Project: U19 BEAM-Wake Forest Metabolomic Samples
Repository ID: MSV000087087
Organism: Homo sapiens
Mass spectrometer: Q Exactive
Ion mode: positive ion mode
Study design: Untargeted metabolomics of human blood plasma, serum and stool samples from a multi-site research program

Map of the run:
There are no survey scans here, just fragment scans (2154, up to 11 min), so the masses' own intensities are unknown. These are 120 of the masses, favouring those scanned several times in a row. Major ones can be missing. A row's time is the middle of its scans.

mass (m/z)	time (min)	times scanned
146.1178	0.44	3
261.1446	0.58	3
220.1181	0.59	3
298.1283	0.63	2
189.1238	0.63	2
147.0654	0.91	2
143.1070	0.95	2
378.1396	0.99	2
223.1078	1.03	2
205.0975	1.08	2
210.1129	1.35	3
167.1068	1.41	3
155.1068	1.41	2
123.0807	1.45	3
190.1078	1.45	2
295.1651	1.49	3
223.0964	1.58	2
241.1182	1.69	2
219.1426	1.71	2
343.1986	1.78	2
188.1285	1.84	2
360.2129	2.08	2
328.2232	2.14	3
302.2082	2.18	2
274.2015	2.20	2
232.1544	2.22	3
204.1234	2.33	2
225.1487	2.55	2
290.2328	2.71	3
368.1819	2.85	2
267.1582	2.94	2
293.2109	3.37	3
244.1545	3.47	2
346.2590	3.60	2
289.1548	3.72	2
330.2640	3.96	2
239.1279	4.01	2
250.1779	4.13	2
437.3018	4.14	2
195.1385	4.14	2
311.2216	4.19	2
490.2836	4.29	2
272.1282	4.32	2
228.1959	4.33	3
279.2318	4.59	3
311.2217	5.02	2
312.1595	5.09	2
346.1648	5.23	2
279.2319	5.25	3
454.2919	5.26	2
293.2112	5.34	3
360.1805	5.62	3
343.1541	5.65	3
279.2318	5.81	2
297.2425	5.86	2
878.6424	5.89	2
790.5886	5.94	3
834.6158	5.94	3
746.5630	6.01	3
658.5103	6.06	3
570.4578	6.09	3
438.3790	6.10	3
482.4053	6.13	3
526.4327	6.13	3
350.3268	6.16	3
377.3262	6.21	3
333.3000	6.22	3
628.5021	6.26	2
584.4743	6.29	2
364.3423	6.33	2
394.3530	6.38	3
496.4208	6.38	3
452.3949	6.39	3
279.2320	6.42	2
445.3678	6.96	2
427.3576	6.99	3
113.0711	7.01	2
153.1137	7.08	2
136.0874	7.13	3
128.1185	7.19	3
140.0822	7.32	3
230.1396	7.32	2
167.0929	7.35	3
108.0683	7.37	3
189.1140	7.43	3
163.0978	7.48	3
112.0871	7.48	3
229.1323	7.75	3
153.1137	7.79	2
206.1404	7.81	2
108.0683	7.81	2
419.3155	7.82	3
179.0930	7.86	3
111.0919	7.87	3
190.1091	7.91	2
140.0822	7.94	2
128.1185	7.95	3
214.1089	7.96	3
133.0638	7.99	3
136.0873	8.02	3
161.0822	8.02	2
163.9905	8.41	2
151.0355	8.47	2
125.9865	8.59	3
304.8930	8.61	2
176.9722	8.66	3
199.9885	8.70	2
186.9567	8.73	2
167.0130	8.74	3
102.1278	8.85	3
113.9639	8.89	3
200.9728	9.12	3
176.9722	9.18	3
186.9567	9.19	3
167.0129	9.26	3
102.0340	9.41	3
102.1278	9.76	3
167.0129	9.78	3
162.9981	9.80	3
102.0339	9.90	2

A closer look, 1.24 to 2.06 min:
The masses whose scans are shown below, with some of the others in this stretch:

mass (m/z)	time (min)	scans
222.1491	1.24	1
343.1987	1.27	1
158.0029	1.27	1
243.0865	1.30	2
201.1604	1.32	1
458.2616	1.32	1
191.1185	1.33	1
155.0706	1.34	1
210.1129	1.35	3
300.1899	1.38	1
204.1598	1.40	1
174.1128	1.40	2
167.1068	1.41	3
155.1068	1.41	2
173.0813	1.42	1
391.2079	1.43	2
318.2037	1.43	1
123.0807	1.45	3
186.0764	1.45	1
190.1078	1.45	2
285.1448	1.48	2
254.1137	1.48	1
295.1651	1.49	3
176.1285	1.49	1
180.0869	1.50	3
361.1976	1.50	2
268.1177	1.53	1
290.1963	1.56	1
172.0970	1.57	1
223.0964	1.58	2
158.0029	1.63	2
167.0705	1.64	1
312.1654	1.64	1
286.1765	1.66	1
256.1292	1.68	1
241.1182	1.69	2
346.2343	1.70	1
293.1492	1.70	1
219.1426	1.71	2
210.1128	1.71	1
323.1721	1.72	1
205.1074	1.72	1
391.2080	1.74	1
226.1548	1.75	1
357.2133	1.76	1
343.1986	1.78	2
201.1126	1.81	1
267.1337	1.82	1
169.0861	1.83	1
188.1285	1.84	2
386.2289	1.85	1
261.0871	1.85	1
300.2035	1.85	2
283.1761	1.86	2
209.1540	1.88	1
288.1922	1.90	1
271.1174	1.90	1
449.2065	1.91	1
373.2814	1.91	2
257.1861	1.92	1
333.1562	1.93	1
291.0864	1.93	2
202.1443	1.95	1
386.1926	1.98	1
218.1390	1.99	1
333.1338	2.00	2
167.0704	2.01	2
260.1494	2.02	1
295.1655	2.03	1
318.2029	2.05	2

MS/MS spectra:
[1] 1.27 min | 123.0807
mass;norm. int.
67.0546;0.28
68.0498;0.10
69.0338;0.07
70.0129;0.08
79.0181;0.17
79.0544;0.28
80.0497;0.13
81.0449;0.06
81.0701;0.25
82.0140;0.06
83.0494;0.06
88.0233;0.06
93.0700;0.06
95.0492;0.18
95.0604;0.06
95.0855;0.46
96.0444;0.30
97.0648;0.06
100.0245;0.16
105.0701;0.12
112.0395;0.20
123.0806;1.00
Ion formula C8H11O+; adduct and structure open.
Fragment ions: 123.0806 = C8H11O+ (precursor) | 105.0701 = C8H9+ | 97.0648 = C6H9O+ | 95.0855 = C7H11+ | 95.0492 = C6H7O+ | 93.0700 = C7H9+ | 83.0494 = C5H7O+ | 81.0701 = C6H9+ | 79.0544 = C6H7+ | 79.0181 = C5H3O+ | 69.0338 = C4H5O+ | 67.0546 = C5H7+

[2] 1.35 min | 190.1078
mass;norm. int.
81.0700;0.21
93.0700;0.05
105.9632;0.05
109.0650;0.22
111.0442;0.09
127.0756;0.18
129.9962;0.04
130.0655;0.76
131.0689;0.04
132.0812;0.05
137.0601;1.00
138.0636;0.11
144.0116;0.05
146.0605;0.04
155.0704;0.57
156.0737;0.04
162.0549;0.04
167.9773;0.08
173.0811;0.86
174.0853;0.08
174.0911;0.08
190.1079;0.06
Ion C8H16NO4+, likely [M+NH4]+ of C8H12O4; structure open.
Fragment ions: 190.1079 = C8H16NO4+ (precursor) | 173.0811 = C8H13O4+ | 155.0704 = C8H11O3+ | 137.0601 = C8H9O2+ | 127.0756 = C7H11O2+ | 111.0442 = C6H7O2+ | 109.0650 = C7H9O+ | 93.0700 = C7H9+ | 81.0700 = C6H9+

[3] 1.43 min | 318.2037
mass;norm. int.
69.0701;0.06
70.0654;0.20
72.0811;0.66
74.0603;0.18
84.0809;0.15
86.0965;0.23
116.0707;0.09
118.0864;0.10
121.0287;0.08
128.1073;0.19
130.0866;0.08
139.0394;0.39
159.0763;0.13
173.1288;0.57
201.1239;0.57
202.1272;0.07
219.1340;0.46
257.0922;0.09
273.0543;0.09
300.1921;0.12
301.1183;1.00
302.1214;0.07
Ion formula C14H28N3O5+; adduct and structure open.
Fragment ions: 300.1921 = C14H26N3O4+ | 219.1340 = C9H19N2O4+ | 201.1239 = C9H17N2O3+ | 173.1288 = C8H17N2O2+ | 159.0763 = C6H11N2O3+ | 139.0394 = C7H7O3+ | 130.0866 = C6H12NO2+ | 128.1073 = C7H14NO+ | 121.0287 = C7H5O2+ | 118.0864 = C5H12NO2+ | 116.0707 = C5H10NO2+ | 86.0965 = C5H12N+ | 84.0809 = C5H10N+ | 74.0603 = C3H8NO+ | 72.0811 = C4H10N+ | 70.0654 = C4H8N+ | 69.0701 = C5H9+

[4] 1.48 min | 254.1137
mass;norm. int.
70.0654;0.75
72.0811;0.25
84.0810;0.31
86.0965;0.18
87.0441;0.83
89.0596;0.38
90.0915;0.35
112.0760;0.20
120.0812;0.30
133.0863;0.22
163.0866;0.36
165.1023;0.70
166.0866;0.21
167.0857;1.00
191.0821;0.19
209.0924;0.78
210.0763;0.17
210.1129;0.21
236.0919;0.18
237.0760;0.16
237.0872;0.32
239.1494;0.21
Ion C11H16N3O4+, likely [M+H]+ of C11H15N3O4; structure open.
Fragment ions: 237.0872 = C11H13N2O4+ | 210.0763 = C10H12NO4+ | 209.0924 = C10H13N2O3+ | 191.0821 = C10H11N2O2+ | 166.0866 = C9H12NO2+ | 165.1023 = C9H13N2O+ | 163.0866 = C9H11N2O+ | 133.0863 = C6H13O3+ | 120.0812 = C8H10N+ | 112.0760 = C6H10NO+ | 90.0915 = C4H12NO+ | 89.0596 = C4H9O2+ | 87.0441 = C4H7O2+ | 86.0965 = C5H12N+ | 84.0810 = C5H10N+ | 72.0811 = C4H10N+ | 70.0654 = C4H8N+

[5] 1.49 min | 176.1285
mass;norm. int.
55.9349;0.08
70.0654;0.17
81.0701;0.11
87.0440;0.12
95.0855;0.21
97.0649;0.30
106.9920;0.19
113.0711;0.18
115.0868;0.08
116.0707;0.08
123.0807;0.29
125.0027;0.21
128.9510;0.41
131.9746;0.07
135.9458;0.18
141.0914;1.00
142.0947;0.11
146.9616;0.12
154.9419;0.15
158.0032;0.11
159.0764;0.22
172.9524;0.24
Ion C8H18NO3+, likely [M+NH4]+ of C8H14O3; structure open.
Ranked candidates for C8H14O3 [M+NH4]+: 4% 5-ethyl-5-[(1R)-1-hydroxyethyl]oxolan-2-one, CCC1(C(C)O)CCC(=O)O1 | 4% 4-ethyl-5-oxohexanoic acid, CCC(CCC(=O)O)C(C)=O | 4% 6-(1-hydroxyethyl)-5-methyloxan-2-one, CC(O)C1OC(=O)CCC1C | 88% not listed
Fragment ions: 141.0914 = C8H13O2+ | 123.0807 = C8H11O+ | 97.0649 = C6H9O+ | 95.0855 = C7H11+ | 87.0440 = C4H7O2+ | 81.0701 = C6H9+

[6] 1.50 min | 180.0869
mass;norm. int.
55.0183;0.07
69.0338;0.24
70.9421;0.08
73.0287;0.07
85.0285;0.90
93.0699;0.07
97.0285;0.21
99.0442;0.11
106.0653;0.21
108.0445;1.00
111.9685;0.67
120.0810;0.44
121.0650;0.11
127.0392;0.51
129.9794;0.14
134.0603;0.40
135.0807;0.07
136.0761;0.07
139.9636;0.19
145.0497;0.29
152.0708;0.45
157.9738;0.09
Ion formula C6H14NO5+; adduct and structure open.
Fragment ions: 145.0497 = C6H9O4+ | 127.0392 = C6H7O3+ | 99.0442 = C5H7O2+ | 97.0285 = C5H5O2+ | 85.0285 = C4H5O2+ | 73.0287 = C3H5O2+ | 69.0338 = C4H5O+ | 55.0183 = C3H3O+

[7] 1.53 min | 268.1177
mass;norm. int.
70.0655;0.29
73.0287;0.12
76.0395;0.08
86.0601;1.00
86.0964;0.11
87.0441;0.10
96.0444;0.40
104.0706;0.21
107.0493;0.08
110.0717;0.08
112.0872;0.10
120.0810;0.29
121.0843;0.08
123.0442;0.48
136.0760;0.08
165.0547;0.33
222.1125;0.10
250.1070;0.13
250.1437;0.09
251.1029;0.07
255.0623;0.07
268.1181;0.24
Ion C13H18NO5+, likely [M+H]+ of C13H17NO5; structure open. Likely class: Carboxylic acids and derivatives.
Ranked candidates for C13H17NO5 [M+H]+: 10% O=C(O)CCCNC(=O)CCc1ccc(O)c(O)c1 (in silico) | 90% not listed
Fragment ions: 268.1181 = C13H18NO5+ (precursor) | 250.1070 = C13H16NO4+ | 222.1125 = C12H16NO3+ | 165.0547 = C9H9O3+ | 136.0760 = C8H10NO+ | 123.0442 = C7H7O2+ | 120.0810 = C8H10N+ | 107.0493 = C7H7O+ | 104.0706 = C4H10NO2+ | 96.0444 = C5H6NO+ | 87.0441 = C4H7O2+ | 86.0964 = C5H12N+ | 86.0601 = C4H8NO+ | 76.0395 = C2H6NO2+ | 73.0287 = C3H5O2+ | 70.0655 = C4H8N+

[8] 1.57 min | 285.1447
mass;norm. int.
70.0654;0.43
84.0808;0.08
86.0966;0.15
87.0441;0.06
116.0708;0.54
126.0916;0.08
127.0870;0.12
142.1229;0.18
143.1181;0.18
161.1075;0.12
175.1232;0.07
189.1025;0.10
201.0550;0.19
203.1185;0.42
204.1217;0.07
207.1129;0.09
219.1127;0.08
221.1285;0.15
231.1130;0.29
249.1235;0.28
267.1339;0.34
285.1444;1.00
Tentative composition C13H21N2O5+.
Fragment ions: 285.1444 = C13H21N2O5+ (precursor) | 267.1339 = C13H19N2O4+ | 249.1235 = C13H17N2O3+ | 231.1130 = C13H15N2O2+ | 221.1285 = C12H17N2O2+ | 219.1127 = C12H15N2O2+ | 207.1129 = C11H15N2O2+ | 203.1185 = C12H15N2O+ | 189.1025 = C11H13N2O+ | 175.1232 = C11H15N2+ | 161.1075 = C10H13N2+ | 143.1181 = C7H15N2O+ | 142.1229 = C8H16NO+ | 127.0870 = C6H11N2O+ | 126.0916 = C7H12NO+ | 116.0708 = C5H10NO2+ | 87.0441 = C4H7O2+ | 86.0966 = C5H12N+ | 84.0808 = C5H10N+ | 70.0654 = C4H8N+

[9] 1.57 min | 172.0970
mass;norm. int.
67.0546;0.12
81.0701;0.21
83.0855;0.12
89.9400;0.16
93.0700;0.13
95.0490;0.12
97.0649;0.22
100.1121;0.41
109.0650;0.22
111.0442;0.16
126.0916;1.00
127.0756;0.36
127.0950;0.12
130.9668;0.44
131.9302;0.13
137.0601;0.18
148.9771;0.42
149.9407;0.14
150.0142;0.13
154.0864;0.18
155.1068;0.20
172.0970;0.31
Ion formula C8H14NO3+; adduct and structure open.
Fragment ions: 172.0970 = C8H14NO3+ (precursor) | 154.0864 = C8H12NO2+ | 137.0601 = C8H9O2+ | 127.0756 = C7H11O2+ | 126.0916 = C7H12NO+ | 111.0442 = C6H7O2+ | 109.0650 = C7H9O+ | 100.1121 = C6H14N+ | 97.0649 = C6H9O+ | 95.0490 = C6H7O+ | 93.0700 = C7H9+ | 83.0855 = C6H11+ | 81.0701 = C6H9+ | 67.0546 = C5H7+

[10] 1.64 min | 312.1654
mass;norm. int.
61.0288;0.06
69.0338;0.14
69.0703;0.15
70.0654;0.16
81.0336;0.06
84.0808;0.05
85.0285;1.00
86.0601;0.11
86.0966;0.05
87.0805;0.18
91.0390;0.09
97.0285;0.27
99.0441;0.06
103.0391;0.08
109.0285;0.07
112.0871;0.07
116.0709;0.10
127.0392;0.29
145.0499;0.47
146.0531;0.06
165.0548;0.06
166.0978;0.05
Ion C12H26NO8+, likely [M+NH4]+ of C12H22O8; structure open.
Fragment ions: 165.0548 = C9H9O3+ | 145.0499 = C6H9O4+ | 127.0392 = C6H7O3+ | 109.0285 = C6H5O2+ | 103.0391 = C4H7O3+ | 99.0441 = C5H7O2+ | 97.0285 = C5H5O2+ | 91.0390 = C3H7O3+ | 87.0805 = C5H11O+ | 85.0285 = C4H5O2+ | 81.0336 = C5H5O+ | 69.0703 = C5H9+ | 69.0338 = C4H5O+ | 61.0288 = C2H5O2+

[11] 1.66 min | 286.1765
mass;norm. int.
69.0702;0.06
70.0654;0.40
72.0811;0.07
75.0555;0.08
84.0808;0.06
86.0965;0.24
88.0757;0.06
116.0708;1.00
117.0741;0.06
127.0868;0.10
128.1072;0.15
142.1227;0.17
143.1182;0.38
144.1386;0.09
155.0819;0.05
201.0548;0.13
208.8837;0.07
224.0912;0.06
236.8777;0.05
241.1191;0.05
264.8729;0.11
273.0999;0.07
Ion C13H24N3O4+, likely [M+H]+ of C13H23N3O4; structure open. Likely class: Carboxylic acids and derivatives.
Ranked candidates for C13H23N3O4 [M+H]+: 46% Gly-Ile-Pro, CCC(C)C(NC(=O)CN)C(=O)N1CCCC1C(=O)O | 4% Gly-Leu-Pro, CC(C)CC(NC(=O)CN)C(=O)N1CCCC1C(=O)O | 50% not listed
Fragment ions: 241.1191 = C11H17N2O4+ | 155.0819 = C7H11N2O2+ | 144.1386 = C8H18NO+ | 143.1182 = C7H15N2O+ | 142.1227 = C8H16NO+ | 128.1072 = C7H14NO+ | 127.0868 = C6H11N2O+ | 116.0708 = C5H10NO2+ | 88.0757 = C4H10NO+ | 86.0965 = C5H12N+ | 84.0808 = C5H10N+ | 75.0555 = C2H7N2O+ | 72.0811 = C4H10N+ | 70.0654 = C4H8N+ | 69.0702 = C5H9+

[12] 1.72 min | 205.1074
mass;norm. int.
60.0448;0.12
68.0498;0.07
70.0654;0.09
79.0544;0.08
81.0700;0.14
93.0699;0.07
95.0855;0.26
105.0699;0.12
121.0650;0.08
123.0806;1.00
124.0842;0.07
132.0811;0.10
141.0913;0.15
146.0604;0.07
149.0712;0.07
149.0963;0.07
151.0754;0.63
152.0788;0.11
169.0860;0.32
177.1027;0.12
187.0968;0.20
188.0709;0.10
Ion C9H17O5+, likely [M+H]+ of C9H16O5; structure open.
Ranked candidates for C9H16O5 [M+H]+: 15% 4-hydroxynonanedioic acid, O=C(O)CCCCC(O)CCC(=O)O | 8% 3-hydroxynonanedioic acid, O=C(O)CCCCCC(O)CC(=O)O (in silico) | 7% 2-hydroxynonanedioic acid, O=C(O)CCCCCCC(O)C(=O)O | 70% not listed
Fragment ions: 187.0968 = C9H15O4+ | 169.0860 = C9H13O3+ | 151.0754 = C9H11O2+ | 141.0913 = C8H13O2+ | 123.0806 = C8H11O+ | 121.0650 = C8H9O+ | 105.0699 = C8H9+ | 95.0855 = C7H11+ | 93.0699 = C7H9+ | 81.0700 = C6H9+ | 79.0544 = C6H7+

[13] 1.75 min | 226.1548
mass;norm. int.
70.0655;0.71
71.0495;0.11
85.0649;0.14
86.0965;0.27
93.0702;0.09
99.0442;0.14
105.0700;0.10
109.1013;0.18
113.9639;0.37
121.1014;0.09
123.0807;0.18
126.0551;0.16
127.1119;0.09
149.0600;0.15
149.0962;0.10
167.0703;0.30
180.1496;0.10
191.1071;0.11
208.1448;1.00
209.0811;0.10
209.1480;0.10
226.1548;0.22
Tentative composition C11H20N3O2+.
Fragment ions: 226.1548 = C11H20N3O2+ (precursor) | 208.1448 = C11H18N3O+ | 180.1496 = C10H18N3+ | 149.0962 = C10H13O+ | 127.1119 = C8H15O+ | 126.0551 = C6H8NO2+ | 123.0807 = C8H11O+ | 121.1014 = C9H13+ | 109.1013 = C8H13+ | 105.0700 = C8H9+ | 99.0442 = C5H7O2+ | 93.0702 = C7H9+ | 86.0965 = C5H12N+ | 85.0649 = C5H9O+ | 71.0495 = C4H7O+ | 70.0655 = C4H8N+

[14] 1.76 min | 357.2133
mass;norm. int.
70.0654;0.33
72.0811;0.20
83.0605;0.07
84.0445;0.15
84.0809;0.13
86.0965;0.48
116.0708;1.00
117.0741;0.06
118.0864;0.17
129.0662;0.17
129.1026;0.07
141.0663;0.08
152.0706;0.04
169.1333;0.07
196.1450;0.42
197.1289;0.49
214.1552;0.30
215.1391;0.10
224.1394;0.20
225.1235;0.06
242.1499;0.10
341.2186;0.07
Ion C16H29N4O5+, likely [M+H]+ of C16H28N4O5; structure open. Likely class: Carboxylic acids and derivatives.
Ranked candidates for C16H28N4O5 [M+H]+: 46% Gln-Leu-Pro, CC(C)CC(NC(=O)C(N)CCC(N)=O)C(=O)N1CCCC1C(=O)O | 12% Gln-Ile-Pro, CCC(C)C(NC(=O)C(N)CCC(N)=O)C(=O)N1CCCC1C(=O)O | 42% not listed
Fragment ions: 242.1499 = C11H20N3O3+ | 225.1235 = C11H17N2O3+ | 224.1394 = C11H18N3O2+ | 215.1391 = C10H19N2O3+ | 214.1552 = C10H20N3O2+ | 197.1289 = C10H17N2O2+ | 196.1450 = C10H18N3O+ | 169.1333 = C9H17N2O+ | 152.0706 = C8H10NO2+ | 141.0663 = C6H9N2O2+ | 129.1026 = C6H13N2O+ | 129.0662 = C5H9N2O2+ | 118.0864 = C5H12NO2+ | 116.0708 = C5H10NO2+ | 86.0965 = C5H12N+ | 84.0809 = C5H10N+ | 84.0445 = C4H6NO+ | 83.0605 = C4H7N2+ | 72.0811 = C4H10N+ | 70.0654 = C4H8N+

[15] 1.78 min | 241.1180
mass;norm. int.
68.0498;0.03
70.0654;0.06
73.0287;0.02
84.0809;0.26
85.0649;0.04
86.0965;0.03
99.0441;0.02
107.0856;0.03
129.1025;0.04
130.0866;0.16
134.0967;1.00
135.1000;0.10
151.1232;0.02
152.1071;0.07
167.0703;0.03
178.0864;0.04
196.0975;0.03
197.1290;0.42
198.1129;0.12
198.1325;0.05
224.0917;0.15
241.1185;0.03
Ion C11H17N2O4+, likely [M+H]+ of C11H16N2O4; structure open. Likely class: Carboxylic acids and derivatives.
Ranked candidates for C11H16N2O4 [M+H]+: 12% NC(CCCCn1cccc1C(=O)O)C(=O)O (in silico) | 88% not listed
Fragment ions: 241.1185 = C11H17N2O4+ (precursor) | 224.0917 = C11H14NO4+ | 198.1129 = C10H16NO3+ | 197.1290 = C10H17N2O2+ | 152.1071 = C9H14NO+ | 134.0967 = C9H12N+ | 130.0866 = C6H12NO2+ | 85.0649 = C5H9O+ | 84.0809 = C5H10N+ | 70.0654 = C4H8N+

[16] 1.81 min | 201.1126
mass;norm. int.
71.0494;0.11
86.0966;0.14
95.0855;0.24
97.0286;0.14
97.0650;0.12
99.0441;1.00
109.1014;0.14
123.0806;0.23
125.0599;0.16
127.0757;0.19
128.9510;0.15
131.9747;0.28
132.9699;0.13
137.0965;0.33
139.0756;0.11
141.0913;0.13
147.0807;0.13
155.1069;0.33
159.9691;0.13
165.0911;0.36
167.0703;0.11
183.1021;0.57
Precursor ion composition C10H17O4+; no structure assigned.
Fragment ions: 183.1021 = C10H15O3+ | 167.0703 = C9H11O3+ | 165.0911 = C10H13O2+ | 155.1069 = C9H15O2+ | 147.0807 = C10H11O+ | 141.0913 = C8H13O2+ | 139.0756 = C8H11O2+ | 137.0965 = C9H13O+ | 127.0757 = C7H11O2+ | 125.0599 = C7H9O2+ | 123.0806 = C8H11O+ | 109.1014 = C8H13+ | 99.0441 = C5H7O2+ | 97.0650 = C6H9O+ | 97.0286 = C5H5O2+ | 95.0855 = C7H11+ | 71.0494 = C4H7O+

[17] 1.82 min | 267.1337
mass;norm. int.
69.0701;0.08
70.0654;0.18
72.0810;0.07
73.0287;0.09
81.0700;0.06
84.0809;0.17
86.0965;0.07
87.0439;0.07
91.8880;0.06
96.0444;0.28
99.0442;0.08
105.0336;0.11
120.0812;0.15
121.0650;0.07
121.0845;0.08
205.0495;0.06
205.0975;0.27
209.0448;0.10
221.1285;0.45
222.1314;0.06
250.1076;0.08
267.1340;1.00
Ion C13H19N2O4+, likely [M+H]+ of C13H18N2O4; structure open. A better scan would help confirm this.
Fragment ions: 267.1340 = C13H19N2O4+ (precursor) | 250.1076 = C13H16NO4+ | 221.1285 = C12H17N2O2+ | 205.0975 = C11H13N2O2+ | 121.0650 = C8H9O+ | 120.0812 = C8H10N+ | 105.0336 = C7H5O+ | 99.0442 = C5H7O2+ | 96.0444 = C5H6NO+ | 87.0439 = C4H7O2+ | 86.0965 = C5H12N+ | 84.0809 = C5H10N+ | 81.0700 = C6H9+ | 73.0287 = C3H5O2+ | 72.0810 = C4H10N+ | 70.0654 = C4H8N+ | 69.0701 = C5H9+

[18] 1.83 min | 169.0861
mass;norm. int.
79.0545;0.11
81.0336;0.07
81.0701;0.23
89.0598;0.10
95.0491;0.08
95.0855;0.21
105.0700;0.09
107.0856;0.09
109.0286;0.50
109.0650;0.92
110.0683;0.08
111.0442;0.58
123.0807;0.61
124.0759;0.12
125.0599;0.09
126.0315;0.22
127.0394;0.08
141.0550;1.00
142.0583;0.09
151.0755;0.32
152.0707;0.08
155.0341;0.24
Ion formula C9H13O3+; adduct and structure open.
Fragment ions: 151.0755 = C9H11O2+ | 141.0550 = C7H9O3+ | 127.0394 = C6H7O3+ | 126.0315 = C6H6O3+• | 125.0599 = C7H9O2+ | 123.0807 = C8H11O+ | 111.0442 = C6H7O2+ | 109.0650 = C7H9O+ | 109.0286 = C6H5O2+ | 107.0856 = C8H11+ | 105.0700 = C8H9+ | 95.0855 = C7H11+ | 95.0491 = C6H7O+ | 89.0598 = C4H9O2+ | 81.0701 = C6H9+ | 81.0336 = C5H5O+ | 79.0545 = C6H7+

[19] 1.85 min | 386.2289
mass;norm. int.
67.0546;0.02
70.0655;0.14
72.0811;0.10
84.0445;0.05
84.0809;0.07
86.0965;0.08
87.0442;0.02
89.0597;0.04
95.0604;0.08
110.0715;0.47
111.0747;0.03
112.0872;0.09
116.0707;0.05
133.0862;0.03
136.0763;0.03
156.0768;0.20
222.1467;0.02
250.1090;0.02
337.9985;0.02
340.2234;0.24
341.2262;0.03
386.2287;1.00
Tentative composition C18H32N3O6+. Likely class: Carboxylic acids and derivatives.
Fragment ions: 386.2287 = C18H32N3O6+ (precursor) | 340.2234 = C17H30N3O4+ | 156.0768 = C6H10N3O2+ | 136.0763 = C8H10NO+ | 133.0862 = C6H13O3+ | 116.0707 = C5H10NO2+ | 112.0872 = C5H10N3+ | 110.0715 = C5H8N3+ | 95.0604 = C5H7N2+ | 89.0597 = C4H9O2+ | 87.0442 = C4H7O2+ | 86.0965 = C5H12N+ | 84.0809 = C5H10N+ | 84.0445 = C4H6NO+ | 72.0811 = C4H10N+ | 70.0655 = C4H8N+ | 67.0546 = C5H7+

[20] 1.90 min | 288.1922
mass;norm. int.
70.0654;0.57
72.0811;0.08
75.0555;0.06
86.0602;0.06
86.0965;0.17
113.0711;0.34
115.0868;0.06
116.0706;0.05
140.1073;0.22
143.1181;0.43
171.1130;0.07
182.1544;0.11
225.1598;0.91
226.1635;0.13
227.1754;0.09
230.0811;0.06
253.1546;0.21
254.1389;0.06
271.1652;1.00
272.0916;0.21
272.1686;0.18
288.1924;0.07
Ion C13H26N3O4+, likely [M+H]+ of C13H25N3O4; structure open.
Fragment ions: 288.1924 = C13H26N3O4+ (precursor) | 271.1652 = C13H23N2O4+ | 253.1546 = C13H21N2O3+ | 227.1754 = C12H23N2O2+ | 225.1598 = C12H21N2O2+ | 182.1544 = C11H20NO+ | 171.1130 = C8H15N2O2+ | 143.1181 = C7H15N2O+ | 140.1073 = C8H14NO+ | 116.0706 = C5H10NO2+ | 115.0868 = C5H11N2O+ | 113.0711 = C5H9N2O+ | 86.0965 = C5H12N+ | 86.0602 = C4H8NO+ | 75.0555 = C2H7N2O+ | 72.0811 = C4H10N+ | 70.0654 = C4H8N+

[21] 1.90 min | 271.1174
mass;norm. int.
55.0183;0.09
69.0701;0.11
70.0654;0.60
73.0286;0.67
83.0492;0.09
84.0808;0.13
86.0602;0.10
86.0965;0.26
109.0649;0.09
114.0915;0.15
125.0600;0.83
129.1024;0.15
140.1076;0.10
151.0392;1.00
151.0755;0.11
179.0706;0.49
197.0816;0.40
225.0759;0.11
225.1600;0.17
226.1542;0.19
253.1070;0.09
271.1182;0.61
Losses from the precursor: C2H6O to 225.0759, C6H10O4 to 125.0600. Small ions: 151.0755 C9H11O2+, 140.1076 C8H14NO+, 129.1024 C6H13N2O+, 125.0600 C7H9O2+, 114.0915 C6H12NO+, 109.0649 C7H9O+, 86.0965 C5H12N+, 86.0602 C4H8NO+, 84.0808 C5H10N+, 83.0492 C5H7O+, 73.0286 C3H5O2+, 70.0654 C4H8N+, 69.0701 C5H9+, 55.0183 C3H3O+. Often a marker: 86.0965 (leucine or isoleucine immonium), 70.0654 (proline immonium); isomers are possible. No confident formula. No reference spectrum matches.

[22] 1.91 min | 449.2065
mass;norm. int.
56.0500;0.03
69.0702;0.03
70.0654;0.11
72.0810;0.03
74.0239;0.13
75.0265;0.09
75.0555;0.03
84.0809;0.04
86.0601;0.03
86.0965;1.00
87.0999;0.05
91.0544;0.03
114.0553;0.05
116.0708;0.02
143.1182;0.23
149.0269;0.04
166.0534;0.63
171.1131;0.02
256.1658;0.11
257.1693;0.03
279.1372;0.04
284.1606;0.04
Ion C18H33N4O7S+, likely [M+H]+ of C18H32N4O7S; structure open. Likely class: Polypeptides.
Ranked candidates for C18H32N4O7S [M+H]+: 6% CC(=O)NC(C)C(=O)NCC(=O)NC(CC(C)C)C(=O)NC(CCS(C)=O)C(=O)O (in silico) | 4% CCC(C)C(NC(=O)CNC(=O)C(C)NC(C)=O)C(=O)NC(CCS(C)=O)C(=O)O (in silico) | 90% not listed
Fragment ions: 284.1606 = C13H22N3O4+ | 279.1372 = C11H23N2O4S+ | 256.1658 = C12H22N3O3+ | 166.0534 = C5H12NO3S+ | 149.0269 = C5H9O3S+ | 143.1182 = C7H15N2O+ | 114.0553 = C5H8NO2+ | 86.0965 = C5H12N+ | 75.0265 = C3H7S+ | 74.0239 = C2H4NO2+ | 70.0654 = C4H8N+

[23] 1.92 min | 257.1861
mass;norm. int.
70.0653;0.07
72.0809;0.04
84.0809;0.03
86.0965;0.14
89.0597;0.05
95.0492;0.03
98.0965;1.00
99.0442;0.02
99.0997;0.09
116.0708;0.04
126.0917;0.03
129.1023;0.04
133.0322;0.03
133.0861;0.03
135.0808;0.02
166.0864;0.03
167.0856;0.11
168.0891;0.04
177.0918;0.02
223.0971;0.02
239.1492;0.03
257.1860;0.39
Ion C13H25N2O3+, likely [M+H]+ of C13H24N2O3; structure open. Likely class: Carboxylic acids and derivatives.
Fragment ions: 257.1860 = C13H25N2O3+ (precursor) | 98.0965 = C6H12N+ | 86.0965 = C5H12N+ | 70.0653 = C4H8N+

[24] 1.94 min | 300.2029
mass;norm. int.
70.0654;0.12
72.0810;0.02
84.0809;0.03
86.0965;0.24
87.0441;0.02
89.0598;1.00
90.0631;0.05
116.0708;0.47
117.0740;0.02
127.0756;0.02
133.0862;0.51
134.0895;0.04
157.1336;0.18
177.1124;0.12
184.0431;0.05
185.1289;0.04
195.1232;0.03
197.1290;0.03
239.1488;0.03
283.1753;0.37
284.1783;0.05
Ion formula C12H30NO7+; adduct and structure open. Likely class: Organooxygen compounds.
Fragment ions: 283.1753 = C12H27O7+ | 133.0862 = C6H13O3+ | 89.0598 = C4H9O2+

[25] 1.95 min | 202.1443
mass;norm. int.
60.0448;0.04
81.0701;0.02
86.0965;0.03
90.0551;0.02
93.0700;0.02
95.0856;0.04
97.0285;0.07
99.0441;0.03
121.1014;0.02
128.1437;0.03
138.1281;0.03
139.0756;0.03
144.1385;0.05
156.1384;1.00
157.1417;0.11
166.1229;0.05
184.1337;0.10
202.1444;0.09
Ion C10H20NO3+, likely [M+H]+ of C10H19NO3; structure open. Likely class: Carboxylic acids and derivatives.
Fragment ions: 202.1444 = C10H20NO3+ (precursor) | 184.1337 = C10H18NO2+ | 166.1229 = C10H16NO+ | 156.1384 = C9H18NO+ | 144.1385 = C8H18NO+ | 97.0285 = C5H5O2+

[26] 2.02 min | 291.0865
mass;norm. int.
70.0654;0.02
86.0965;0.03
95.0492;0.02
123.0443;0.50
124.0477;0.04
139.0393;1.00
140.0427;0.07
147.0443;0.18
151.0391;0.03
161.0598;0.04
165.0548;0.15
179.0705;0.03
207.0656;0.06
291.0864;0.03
Level 2: epicatechin | C15H14O6 | [M+H]+ | Oc1cc(O)c2c(c1)OC(c1ccc(O)c(O)c1)C(O)C2 Could also be 3`,4,4`,5,7-Pentahydroxyflavan (Oc1cc(O)c2c(c1)OC(c1ccc(O)c(O)c1)CC2O). Class: Phenylpropanoids and polyketides / Flavonoids.
Fragment ions: 291.0864 = C15H15O6+ (precursor) | 207.0656 = C11H11O4+ | 179.0705 = C10H11O3+ | 165.0548 = C9H9O3+ | 161.0598 = C10H9O2+ | 151.0391 = C8H7O3+ | 147.0443 = C9H7O2+ | 139.0393 = C7H7O3+ | 123.0443 = C7H7O2+ | 95.0492 = C6H7O+

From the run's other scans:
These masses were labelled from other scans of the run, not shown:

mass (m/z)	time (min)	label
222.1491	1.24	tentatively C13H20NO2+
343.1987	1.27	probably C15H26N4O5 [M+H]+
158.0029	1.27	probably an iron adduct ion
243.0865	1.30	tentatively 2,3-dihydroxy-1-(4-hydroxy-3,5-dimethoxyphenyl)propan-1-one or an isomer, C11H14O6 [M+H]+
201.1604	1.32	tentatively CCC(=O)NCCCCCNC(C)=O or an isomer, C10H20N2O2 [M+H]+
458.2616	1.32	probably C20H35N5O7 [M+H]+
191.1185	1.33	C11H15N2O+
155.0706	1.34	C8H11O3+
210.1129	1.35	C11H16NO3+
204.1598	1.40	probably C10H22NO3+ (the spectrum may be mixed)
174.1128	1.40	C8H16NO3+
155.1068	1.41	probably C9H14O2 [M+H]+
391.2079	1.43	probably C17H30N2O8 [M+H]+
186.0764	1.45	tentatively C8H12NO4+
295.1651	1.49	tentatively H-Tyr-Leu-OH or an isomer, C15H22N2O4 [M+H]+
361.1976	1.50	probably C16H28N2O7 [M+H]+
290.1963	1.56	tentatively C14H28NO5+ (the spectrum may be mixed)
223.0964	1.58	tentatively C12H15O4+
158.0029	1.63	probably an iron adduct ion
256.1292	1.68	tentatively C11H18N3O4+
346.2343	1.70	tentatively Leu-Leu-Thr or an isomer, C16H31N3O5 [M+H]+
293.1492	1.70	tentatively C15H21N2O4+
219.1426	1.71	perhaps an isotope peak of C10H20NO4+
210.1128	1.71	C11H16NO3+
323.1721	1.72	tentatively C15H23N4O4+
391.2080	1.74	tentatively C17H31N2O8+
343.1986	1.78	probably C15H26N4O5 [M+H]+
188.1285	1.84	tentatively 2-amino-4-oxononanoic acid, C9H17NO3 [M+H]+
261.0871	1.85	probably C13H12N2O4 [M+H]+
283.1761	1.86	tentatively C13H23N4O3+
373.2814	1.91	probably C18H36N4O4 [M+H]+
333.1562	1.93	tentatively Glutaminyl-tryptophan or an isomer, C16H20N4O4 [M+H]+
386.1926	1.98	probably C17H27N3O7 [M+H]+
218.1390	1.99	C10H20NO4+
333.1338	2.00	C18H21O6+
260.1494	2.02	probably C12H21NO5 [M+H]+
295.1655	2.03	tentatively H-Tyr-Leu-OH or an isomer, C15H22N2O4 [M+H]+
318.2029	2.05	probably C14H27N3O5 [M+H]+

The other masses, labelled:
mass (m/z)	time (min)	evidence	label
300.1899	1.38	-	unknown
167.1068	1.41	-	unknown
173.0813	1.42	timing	probably [M+H]+ of the molecule that gives 190.1078 (C8H12O4)
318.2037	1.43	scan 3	C14H28N3O5+
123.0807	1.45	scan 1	C8H11O+
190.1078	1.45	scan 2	probably C8H12O4 [M+NH4]+
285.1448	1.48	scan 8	tentatively C13H21N2O5+
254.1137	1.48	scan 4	probably C11H15N3O4 [M+H]+
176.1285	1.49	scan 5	probably C8H14O3 [M+NH4]+
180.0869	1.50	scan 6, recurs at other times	C6H14NO5+ (perhaps background, or a peak's tail)
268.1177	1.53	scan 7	probably C13H17NO5 [M+H]+
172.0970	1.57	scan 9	C8H14NO3+
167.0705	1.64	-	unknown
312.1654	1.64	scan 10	probably C12H22O8 [M+NH4]+
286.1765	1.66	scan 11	probably C13H23N3O4 [M+H]+
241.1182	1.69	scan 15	probably C11H16N2O4 [M+H]+
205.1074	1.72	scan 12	probably C9H16O5 [M+H]+
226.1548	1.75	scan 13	tentatively C11H20N3O2+
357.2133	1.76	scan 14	probably C16H28N4O5 [M+H]+
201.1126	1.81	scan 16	C10H17O4+
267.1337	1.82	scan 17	probably C13H18N2O4 [M+H]+
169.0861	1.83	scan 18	C9H13O3+
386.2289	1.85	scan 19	tentatively C18H32N3O6+
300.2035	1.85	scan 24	C12H30NO7+
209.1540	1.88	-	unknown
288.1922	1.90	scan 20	probably C13H25N3O4 [M+H]+
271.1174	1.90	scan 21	unknown
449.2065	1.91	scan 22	probably C18H32N4O7S [M+H]+
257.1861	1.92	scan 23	probably C13H24N2O3 [M+H]+
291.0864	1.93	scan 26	putatively epicatechin or an isomer, C15H14O6 [M+H]+
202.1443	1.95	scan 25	probably C10H19NO3 [M+H]+
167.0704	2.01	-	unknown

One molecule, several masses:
- At 1.45 min, 2 masses probably come from one molecule, C8H12O4: 190.1078 [M+NH4]+ and 173.0813 [M+H]+.